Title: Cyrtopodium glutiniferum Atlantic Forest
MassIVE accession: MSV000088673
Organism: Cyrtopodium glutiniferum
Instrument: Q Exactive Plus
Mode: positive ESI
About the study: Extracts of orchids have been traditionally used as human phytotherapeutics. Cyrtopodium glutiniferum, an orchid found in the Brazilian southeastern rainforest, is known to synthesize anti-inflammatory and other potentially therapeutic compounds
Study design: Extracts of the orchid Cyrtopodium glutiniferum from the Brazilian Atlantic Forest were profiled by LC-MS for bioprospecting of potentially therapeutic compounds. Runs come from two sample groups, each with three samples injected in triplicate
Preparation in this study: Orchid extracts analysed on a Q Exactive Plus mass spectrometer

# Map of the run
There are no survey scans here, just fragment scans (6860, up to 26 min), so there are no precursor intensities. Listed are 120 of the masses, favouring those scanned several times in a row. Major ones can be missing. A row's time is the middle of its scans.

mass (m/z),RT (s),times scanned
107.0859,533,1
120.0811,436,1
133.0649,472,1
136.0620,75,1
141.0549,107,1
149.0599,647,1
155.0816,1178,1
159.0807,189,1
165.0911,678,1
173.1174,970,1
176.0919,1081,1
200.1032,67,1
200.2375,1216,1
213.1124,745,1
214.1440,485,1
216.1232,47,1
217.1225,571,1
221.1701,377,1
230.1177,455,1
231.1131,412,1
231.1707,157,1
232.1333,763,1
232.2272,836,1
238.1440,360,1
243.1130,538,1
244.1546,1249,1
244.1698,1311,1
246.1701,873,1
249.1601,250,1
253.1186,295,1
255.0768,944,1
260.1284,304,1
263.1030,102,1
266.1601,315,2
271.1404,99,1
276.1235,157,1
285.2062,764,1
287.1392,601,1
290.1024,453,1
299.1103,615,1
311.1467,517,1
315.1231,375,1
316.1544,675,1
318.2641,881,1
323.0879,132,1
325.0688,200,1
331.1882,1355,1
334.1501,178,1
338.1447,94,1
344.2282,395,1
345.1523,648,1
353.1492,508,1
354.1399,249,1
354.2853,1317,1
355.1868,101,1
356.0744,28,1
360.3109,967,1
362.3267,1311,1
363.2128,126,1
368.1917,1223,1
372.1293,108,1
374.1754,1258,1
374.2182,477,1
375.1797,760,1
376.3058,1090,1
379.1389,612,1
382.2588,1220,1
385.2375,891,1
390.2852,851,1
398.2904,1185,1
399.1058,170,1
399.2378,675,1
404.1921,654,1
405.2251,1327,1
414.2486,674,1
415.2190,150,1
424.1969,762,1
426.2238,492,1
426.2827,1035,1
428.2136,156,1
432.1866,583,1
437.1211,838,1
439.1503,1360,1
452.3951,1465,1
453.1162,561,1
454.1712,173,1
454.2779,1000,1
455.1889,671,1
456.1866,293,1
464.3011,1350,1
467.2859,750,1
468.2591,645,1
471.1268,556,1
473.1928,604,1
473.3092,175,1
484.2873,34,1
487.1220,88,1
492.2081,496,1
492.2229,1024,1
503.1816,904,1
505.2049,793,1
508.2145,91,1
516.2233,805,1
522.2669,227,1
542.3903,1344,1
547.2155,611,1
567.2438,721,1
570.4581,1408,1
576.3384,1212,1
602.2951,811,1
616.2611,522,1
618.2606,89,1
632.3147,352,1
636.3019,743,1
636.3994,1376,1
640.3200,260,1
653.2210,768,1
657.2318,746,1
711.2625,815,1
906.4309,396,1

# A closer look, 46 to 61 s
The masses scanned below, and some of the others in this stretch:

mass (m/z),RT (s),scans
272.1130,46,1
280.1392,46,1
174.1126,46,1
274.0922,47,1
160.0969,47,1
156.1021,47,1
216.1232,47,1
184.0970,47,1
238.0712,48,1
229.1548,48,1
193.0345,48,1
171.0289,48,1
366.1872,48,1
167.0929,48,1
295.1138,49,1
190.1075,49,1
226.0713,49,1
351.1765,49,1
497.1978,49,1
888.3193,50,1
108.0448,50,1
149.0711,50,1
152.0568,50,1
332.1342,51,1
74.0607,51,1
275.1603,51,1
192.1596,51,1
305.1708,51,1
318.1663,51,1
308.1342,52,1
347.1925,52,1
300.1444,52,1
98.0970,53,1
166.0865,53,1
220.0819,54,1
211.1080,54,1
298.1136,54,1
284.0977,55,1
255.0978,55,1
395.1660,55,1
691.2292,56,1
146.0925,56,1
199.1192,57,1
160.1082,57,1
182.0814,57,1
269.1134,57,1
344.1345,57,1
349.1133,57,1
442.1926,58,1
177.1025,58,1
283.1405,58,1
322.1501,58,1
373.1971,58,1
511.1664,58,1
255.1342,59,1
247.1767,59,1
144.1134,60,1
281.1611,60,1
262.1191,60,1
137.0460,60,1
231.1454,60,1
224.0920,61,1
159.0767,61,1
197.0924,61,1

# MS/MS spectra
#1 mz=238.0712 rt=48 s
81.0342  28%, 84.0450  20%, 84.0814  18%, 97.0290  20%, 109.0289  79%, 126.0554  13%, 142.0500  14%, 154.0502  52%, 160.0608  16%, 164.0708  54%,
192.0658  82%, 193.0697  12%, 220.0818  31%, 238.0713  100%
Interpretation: Ion formula C11H12NO5+; adduct and structure open. Estimated probability 1.00. Class: Carboxylic acids and derivatives.

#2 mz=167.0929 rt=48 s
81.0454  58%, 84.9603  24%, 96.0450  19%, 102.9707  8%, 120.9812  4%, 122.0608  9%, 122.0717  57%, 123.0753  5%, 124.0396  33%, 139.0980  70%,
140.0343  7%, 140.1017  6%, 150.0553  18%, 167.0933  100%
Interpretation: Assigned product ions: 139.0980 C6H11N4+, 122.0717 C6H8N3+, 96.0450 C5H6NO+, 81.0454 C4H5N2+. Ion C7H11N4O+, likely [M+H]+ of C7H10N4O; structure open. Estimated probability 0.98.
Possible structures for C7H10N4O [M+H]+ (probability): 4-amino-5-formamidomethyl-2-methylpyrimidine, Cc1ncc(CNC=O)c(N)n1: 0.41 | none of these: 0.59

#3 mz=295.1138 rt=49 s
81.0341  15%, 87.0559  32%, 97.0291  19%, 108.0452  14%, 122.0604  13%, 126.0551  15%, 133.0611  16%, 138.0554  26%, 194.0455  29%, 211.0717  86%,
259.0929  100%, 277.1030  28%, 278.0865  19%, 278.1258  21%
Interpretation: Ion C10H19N2O8+, likely [M+H]+ of C10H18N2O8; structure open. Estimated probability 0.98.
Possible structures for C10H18N2O8 [M+H]+ (probability): Fructose-asparagine, NC(=O)CC(NCC(=O)C(O)C(O)C(O)CO)C(=O)O: 0.11 | NC(=O)CC(N)C(=O)OC(C=O)C(O)C(O)C(O)CO: 0.08 | none of these: 0.81

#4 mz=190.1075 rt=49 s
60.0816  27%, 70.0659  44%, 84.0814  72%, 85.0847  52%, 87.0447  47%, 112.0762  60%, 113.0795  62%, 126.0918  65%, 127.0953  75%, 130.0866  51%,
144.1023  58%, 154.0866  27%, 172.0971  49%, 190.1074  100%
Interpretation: Ion formula C8H16NO4+; adduct and structure open. Estimated probability 1.00.

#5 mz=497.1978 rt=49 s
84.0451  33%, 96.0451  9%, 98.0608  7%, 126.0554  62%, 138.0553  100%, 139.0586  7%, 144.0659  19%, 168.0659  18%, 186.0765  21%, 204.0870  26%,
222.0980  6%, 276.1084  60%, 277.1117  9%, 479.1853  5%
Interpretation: Putatively (NAG)(NAM)-None (C19H32N2O13, [M+H]+): CC(=O)NC1C(OC2C(CO)OC(O)C(NC(C)=O)C2OC(C)C(=O)O)OC(CO)C(O)C1O. Class: Organic oxygen compounds / Organooxygen compounds.

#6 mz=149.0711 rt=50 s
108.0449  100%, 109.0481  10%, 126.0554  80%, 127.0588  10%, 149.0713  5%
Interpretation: Ion formula C8H9N2O+; adduct and structure open. Estimated probability 0.96.

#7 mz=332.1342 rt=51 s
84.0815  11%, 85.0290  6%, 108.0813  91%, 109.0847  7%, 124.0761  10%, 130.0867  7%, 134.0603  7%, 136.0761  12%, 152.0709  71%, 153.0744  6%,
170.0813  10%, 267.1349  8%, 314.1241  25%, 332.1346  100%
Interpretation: Ion formula C14H22NO8+; adduct and structure open. Estimated probability 1.00. Class: Pyridines and derivatives.

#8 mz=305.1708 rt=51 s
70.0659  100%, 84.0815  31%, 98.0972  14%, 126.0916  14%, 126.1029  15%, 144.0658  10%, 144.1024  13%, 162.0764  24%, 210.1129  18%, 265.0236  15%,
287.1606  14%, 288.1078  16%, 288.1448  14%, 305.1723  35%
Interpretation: Best ion formula, uncertain: C13H25N2O6+. Estimated probability 0.79.

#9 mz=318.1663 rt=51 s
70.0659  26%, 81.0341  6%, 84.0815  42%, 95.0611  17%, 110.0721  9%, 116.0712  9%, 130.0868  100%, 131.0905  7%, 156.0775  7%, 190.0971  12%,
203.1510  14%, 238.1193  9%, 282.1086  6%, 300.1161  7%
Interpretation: Best ion formula, uncertain: C13H24N3O6+. Estimated probability 0.65.

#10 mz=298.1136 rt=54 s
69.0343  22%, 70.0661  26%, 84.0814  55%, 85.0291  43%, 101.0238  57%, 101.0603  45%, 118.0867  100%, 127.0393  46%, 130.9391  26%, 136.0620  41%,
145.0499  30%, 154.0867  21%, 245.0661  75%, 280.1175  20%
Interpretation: Assigned ions: 245.0661 C10H13O7+, 145.0499 C6H9O4+, 127.0393 C6H7O3+, 101.0603 C5H9O2+, 101.0238 C4H5O3+, 85.0291 C4H5O2+. Ion formula C10H20NO9+; adduct and structure open. Estimated probability 0.99.

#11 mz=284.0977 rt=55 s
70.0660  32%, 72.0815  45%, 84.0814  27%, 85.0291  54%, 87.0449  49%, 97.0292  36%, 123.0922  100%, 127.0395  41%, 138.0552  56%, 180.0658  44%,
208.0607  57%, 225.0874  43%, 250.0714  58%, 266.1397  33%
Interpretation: Ion formula C9H18NO9+; adduct and structure open.

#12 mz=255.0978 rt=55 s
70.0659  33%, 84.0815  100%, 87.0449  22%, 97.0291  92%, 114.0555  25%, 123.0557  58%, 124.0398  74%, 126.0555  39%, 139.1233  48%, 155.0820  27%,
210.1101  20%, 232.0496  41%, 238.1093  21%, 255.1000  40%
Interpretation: Ion formula C11H15N2O5+; adduct and structure open. Estimated probability 1.00.

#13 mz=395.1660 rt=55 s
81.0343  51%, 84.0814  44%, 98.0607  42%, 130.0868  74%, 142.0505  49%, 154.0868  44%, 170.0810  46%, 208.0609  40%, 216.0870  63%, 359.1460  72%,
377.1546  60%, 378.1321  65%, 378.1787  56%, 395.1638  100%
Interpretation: Precursor loses 2 H2O to 359.1460. Fragments with one fitting formula: 154.0868 C8H12NO2+, 142.0505 C6H8NO3+, 130.0868 C6H12NO2+, 84.0814 C5H10N+, 81.0343 C5H5O+. Possible markers: 84.0814 (lysine or pipecolate immonium).

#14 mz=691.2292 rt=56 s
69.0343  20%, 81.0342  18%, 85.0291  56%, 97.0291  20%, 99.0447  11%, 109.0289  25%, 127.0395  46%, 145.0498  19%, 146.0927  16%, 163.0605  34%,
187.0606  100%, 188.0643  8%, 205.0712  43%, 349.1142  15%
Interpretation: Best ion formula, uncertain: C26H43O21+. Estimated probability 0.89.

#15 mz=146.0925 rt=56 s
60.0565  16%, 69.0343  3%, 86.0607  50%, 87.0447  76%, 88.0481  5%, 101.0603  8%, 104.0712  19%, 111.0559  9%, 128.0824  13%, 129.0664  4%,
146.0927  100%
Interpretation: Losses: H3N (ammonia) to 129.0664, H2O (water) to 128.0824. Level 2: 4-guanidinobutanoic acid | C5H11N3O2 | [M+H]+ | N=C(N)NCCCC(=O)O. Class: Organic acids and derivatives > Carboxylic acids and derivatives.

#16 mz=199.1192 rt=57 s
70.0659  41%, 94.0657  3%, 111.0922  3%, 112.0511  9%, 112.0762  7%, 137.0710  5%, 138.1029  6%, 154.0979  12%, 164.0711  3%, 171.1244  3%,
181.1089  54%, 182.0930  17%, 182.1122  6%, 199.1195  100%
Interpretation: Assigned product ions: 181.1089 C8H13N4O+, 70.0659 C4H8N+. Ion formula C8H15N4O2+; adduct and structure open. Estimated probability 0.99.

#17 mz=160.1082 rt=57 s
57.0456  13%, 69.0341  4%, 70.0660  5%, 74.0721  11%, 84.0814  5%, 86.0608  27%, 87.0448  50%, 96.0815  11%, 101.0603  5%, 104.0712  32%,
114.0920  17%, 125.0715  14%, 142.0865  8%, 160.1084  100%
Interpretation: Tentatively 4-[(N'-methylcarbamimidoyl)amino]butanoic acid, CN=C(N)NCCCC(=O)O (C6H13N3O2, [M+H]+). Estimated probability 0.58.
Possible structures for C6H13N3O2 [M+H]+ (probability): 4-[(N'-methylcarbamimidoyl)amino]butanoic acid, CN=C(N)NCCCC(=O)O: 0.58 | none of these: 0.42

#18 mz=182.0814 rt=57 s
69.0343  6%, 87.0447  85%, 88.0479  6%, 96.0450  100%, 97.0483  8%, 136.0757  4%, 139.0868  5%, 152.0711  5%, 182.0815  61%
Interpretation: Ion formula C9H12NO3+; adduct and structure open. Estimated probability 1.00.

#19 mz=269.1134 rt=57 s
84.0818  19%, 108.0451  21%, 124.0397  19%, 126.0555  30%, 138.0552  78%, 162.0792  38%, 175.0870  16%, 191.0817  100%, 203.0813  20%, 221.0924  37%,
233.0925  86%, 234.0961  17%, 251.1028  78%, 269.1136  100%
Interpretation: Ion formula C12H17N2O5+; adduct and structure open. Estimated probability 0.99.

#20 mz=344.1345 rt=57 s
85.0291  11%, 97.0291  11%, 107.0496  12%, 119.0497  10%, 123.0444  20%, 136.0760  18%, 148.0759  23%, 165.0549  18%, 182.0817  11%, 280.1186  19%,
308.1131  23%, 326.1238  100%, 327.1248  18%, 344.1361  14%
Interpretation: Ion C15H22NO8+, likely [M+H]+ of C15H21NO8; structure open. Estimated probability 0.97. Class: Carboxylic acids and derivatives.
Possible structures for C15H21NO8 [M+H]+ (probability): N-(1-deoxy-fructopyranos-1-yl)-tyrosine betaine, O=C(O)C(Cc1ccc(O)cc1)NCC1(O)OCC(O)C(O)C1O: 0.18 | N-Fructosyl tyrosine, O=C(O)C(Cc1ccc(O)cc1)NCC1(O)OC(CO)C(O)C1O: 0.17 | O=C(O)C(Cc1ccc(O)cc1)NCC(=O)C(O)C(O)C(O)CO: 0.03 | none of these: 0.62

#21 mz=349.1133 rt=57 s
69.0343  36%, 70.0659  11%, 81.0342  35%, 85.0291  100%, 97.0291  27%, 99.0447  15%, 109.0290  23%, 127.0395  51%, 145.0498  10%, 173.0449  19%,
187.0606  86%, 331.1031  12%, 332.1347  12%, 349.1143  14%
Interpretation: Assigned ions: 187.0606 C8H11O5+, 127.0395 C6H7O3+, 85.0291 C4H5O2+. Precursor ion composition C14H21O10+; no structure assigned.

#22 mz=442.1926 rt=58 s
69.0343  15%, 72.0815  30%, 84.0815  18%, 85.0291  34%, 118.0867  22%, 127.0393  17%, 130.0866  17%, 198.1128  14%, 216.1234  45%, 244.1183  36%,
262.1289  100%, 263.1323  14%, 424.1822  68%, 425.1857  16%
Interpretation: Ion formula C17H32NO12+; adduct and structure open. Estimated probability 1.00.

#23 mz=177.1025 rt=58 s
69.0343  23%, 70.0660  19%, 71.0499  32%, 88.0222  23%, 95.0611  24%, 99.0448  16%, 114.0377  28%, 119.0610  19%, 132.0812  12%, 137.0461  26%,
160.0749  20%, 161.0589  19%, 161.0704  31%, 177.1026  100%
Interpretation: Best ion formula, uncertain: C10H13N2O+.

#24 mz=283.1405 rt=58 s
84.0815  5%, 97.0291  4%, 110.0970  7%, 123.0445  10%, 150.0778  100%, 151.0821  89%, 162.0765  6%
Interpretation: Ion formula C12H19N4O4+; adduct and structure open. This scan alone may not settle the call.

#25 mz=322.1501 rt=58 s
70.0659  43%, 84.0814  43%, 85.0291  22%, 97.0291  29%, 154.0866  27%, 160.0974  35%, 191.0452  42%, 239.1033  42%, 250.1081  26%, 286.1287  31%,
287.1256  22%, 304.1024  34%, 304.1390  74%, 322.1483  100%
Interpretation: Precursor loses 2 H2O to 286.1287, C6H10O5 to 160.0974. Fragments with one fitting formula: 160.0974 C7H14NO3+, 154.0866 C8H12NO2+, 97.0291 C5H5O2+, 84.0814 C5H10N+, 70.0659 C4H8N+. Possible markers: 84.0814 (lysine or pipecolate immonium), 70.0659 (proline immonium).

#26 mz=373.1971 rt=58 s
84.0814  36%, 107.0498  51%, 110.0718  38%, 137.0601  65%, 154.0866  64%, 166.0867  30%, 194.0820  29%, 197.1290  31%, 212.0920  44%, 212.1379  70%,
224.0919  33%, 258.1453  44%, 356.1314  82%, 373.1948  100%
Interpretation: Fragments with one fitting formula: 154.0866 C8H12NO2+, 110.0718 C5H8N3+, 107.0498 C7H7O+, 84.0814 C5H10N+. Possible markers: 110.0718 (histidine immonium), 84.0814 (lysine or pipecolate immonium).

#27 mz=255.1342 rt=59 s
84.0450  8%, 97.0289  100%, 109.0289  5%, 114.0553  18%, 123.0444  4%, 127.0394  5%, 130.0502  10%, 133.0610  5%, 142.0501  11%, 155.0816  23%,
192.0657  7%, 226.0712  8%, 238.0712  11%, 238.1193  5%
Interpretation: Fragments: 155.0816 C7H11N2O2+, 114.0553 C5H8NO2+, 97.0289 C5H5O2+. Ion formula C12H19N2O4+; adduct and structure open. Estimated probability 0.97.

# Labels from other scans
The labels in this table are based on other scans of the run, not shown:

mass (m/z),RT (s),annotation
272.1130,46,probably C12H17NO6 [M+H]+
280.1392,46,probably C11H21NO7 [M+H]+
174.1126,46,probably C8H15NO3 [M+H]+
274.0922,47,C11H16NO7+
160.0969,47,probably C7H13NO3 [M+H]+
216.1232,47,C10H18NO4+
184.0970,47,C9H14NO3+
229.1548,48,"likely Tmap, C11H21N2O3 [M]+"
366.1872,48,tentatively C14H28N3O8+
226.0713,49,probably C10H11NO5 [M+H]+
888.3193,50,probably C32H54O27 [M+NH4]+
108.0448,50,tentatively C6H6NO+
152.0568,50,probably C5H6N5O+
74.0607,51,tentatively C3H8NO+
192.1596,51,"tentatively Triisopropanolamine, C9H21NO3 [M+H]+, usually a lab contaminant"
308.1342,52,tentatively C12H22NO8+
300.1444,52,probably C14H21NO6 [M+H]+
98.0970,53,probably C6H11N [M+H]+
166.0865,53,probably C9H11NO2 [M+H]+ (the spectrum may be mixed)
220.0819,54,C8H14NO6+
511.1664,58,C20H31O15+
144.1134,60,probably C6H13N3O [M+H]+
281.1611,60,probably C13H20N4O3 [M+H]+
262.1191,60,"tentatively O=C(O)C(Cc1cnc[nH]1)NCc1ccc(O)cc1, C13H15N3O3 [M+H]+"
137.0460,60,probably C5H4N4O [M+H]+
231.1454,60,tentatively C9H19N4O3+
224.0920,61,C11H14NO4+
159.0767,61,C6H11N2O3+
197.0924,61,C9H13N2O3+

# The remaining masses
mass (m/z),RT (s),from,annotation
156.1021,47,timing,probably [M+H-H2O]+ of the molecule that gives 174.1126 (C8H15NO3)
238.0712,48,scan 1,C11H12NO5+
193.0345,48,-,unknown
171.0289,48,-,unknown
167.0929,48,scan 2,probably C7H10N4O [M+H]+
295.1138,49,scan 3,probably C10H18N2O8 [M+H]+
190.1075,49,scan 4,C8H16NO4+
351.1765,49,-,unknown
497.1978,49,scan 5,"putatively (NAG)(NAM)-None, C19H32N2O13 [M+H]+"
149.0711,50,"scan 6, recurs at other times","C8H9N2O+ (perhaps background, or a peak's tail)"
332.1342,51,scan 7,C14H22NO8+
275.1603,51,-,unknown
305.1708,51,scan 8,tentatively C13H25N2O6+
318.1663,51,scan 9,tentatively C13H24N3O6+
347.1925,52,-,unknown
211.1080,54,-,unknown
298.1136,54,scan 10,C10H20NO9+
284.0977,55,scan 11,probably C9H18NO9+
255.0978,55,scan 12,C11H15N2O5+
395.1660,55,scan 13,unknown
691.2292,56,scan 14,tentatively C26H43O21+
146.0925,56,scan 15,"putatively 4-guanidinobutanoic acid, C5H11N3O2 [M+H]+"
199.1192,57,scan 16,C8H15N4O2+
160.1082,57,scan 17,"tentatively 4-[(N'-methylcarbamimidoyl)amino]butanoic acid, C6H13N3O2 [M+H]+"
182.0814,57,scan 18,C9H12NO3+
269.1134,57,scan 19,C12H17N2O5+
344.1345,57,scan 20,probably C15H21NO8 [M+H]+
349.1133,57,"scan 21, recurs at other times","C14H21O10+ (perhaps background, or a peak's tail)"
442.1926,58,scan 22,C17H32NO12+
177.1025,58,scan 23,tentatively C10H13N2O+
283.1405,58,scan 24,probably C12H19N4O4+
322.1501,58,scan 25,unknown
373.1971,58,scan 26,unknown
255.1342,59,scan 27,C12H19N2O4+
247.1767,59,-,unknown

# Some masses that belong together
- At 46 s, 2 masses probably come from one molecule, C8H15NO3: 174.1126 [M+H]+ and 156.1021 [M+H-H2O]+.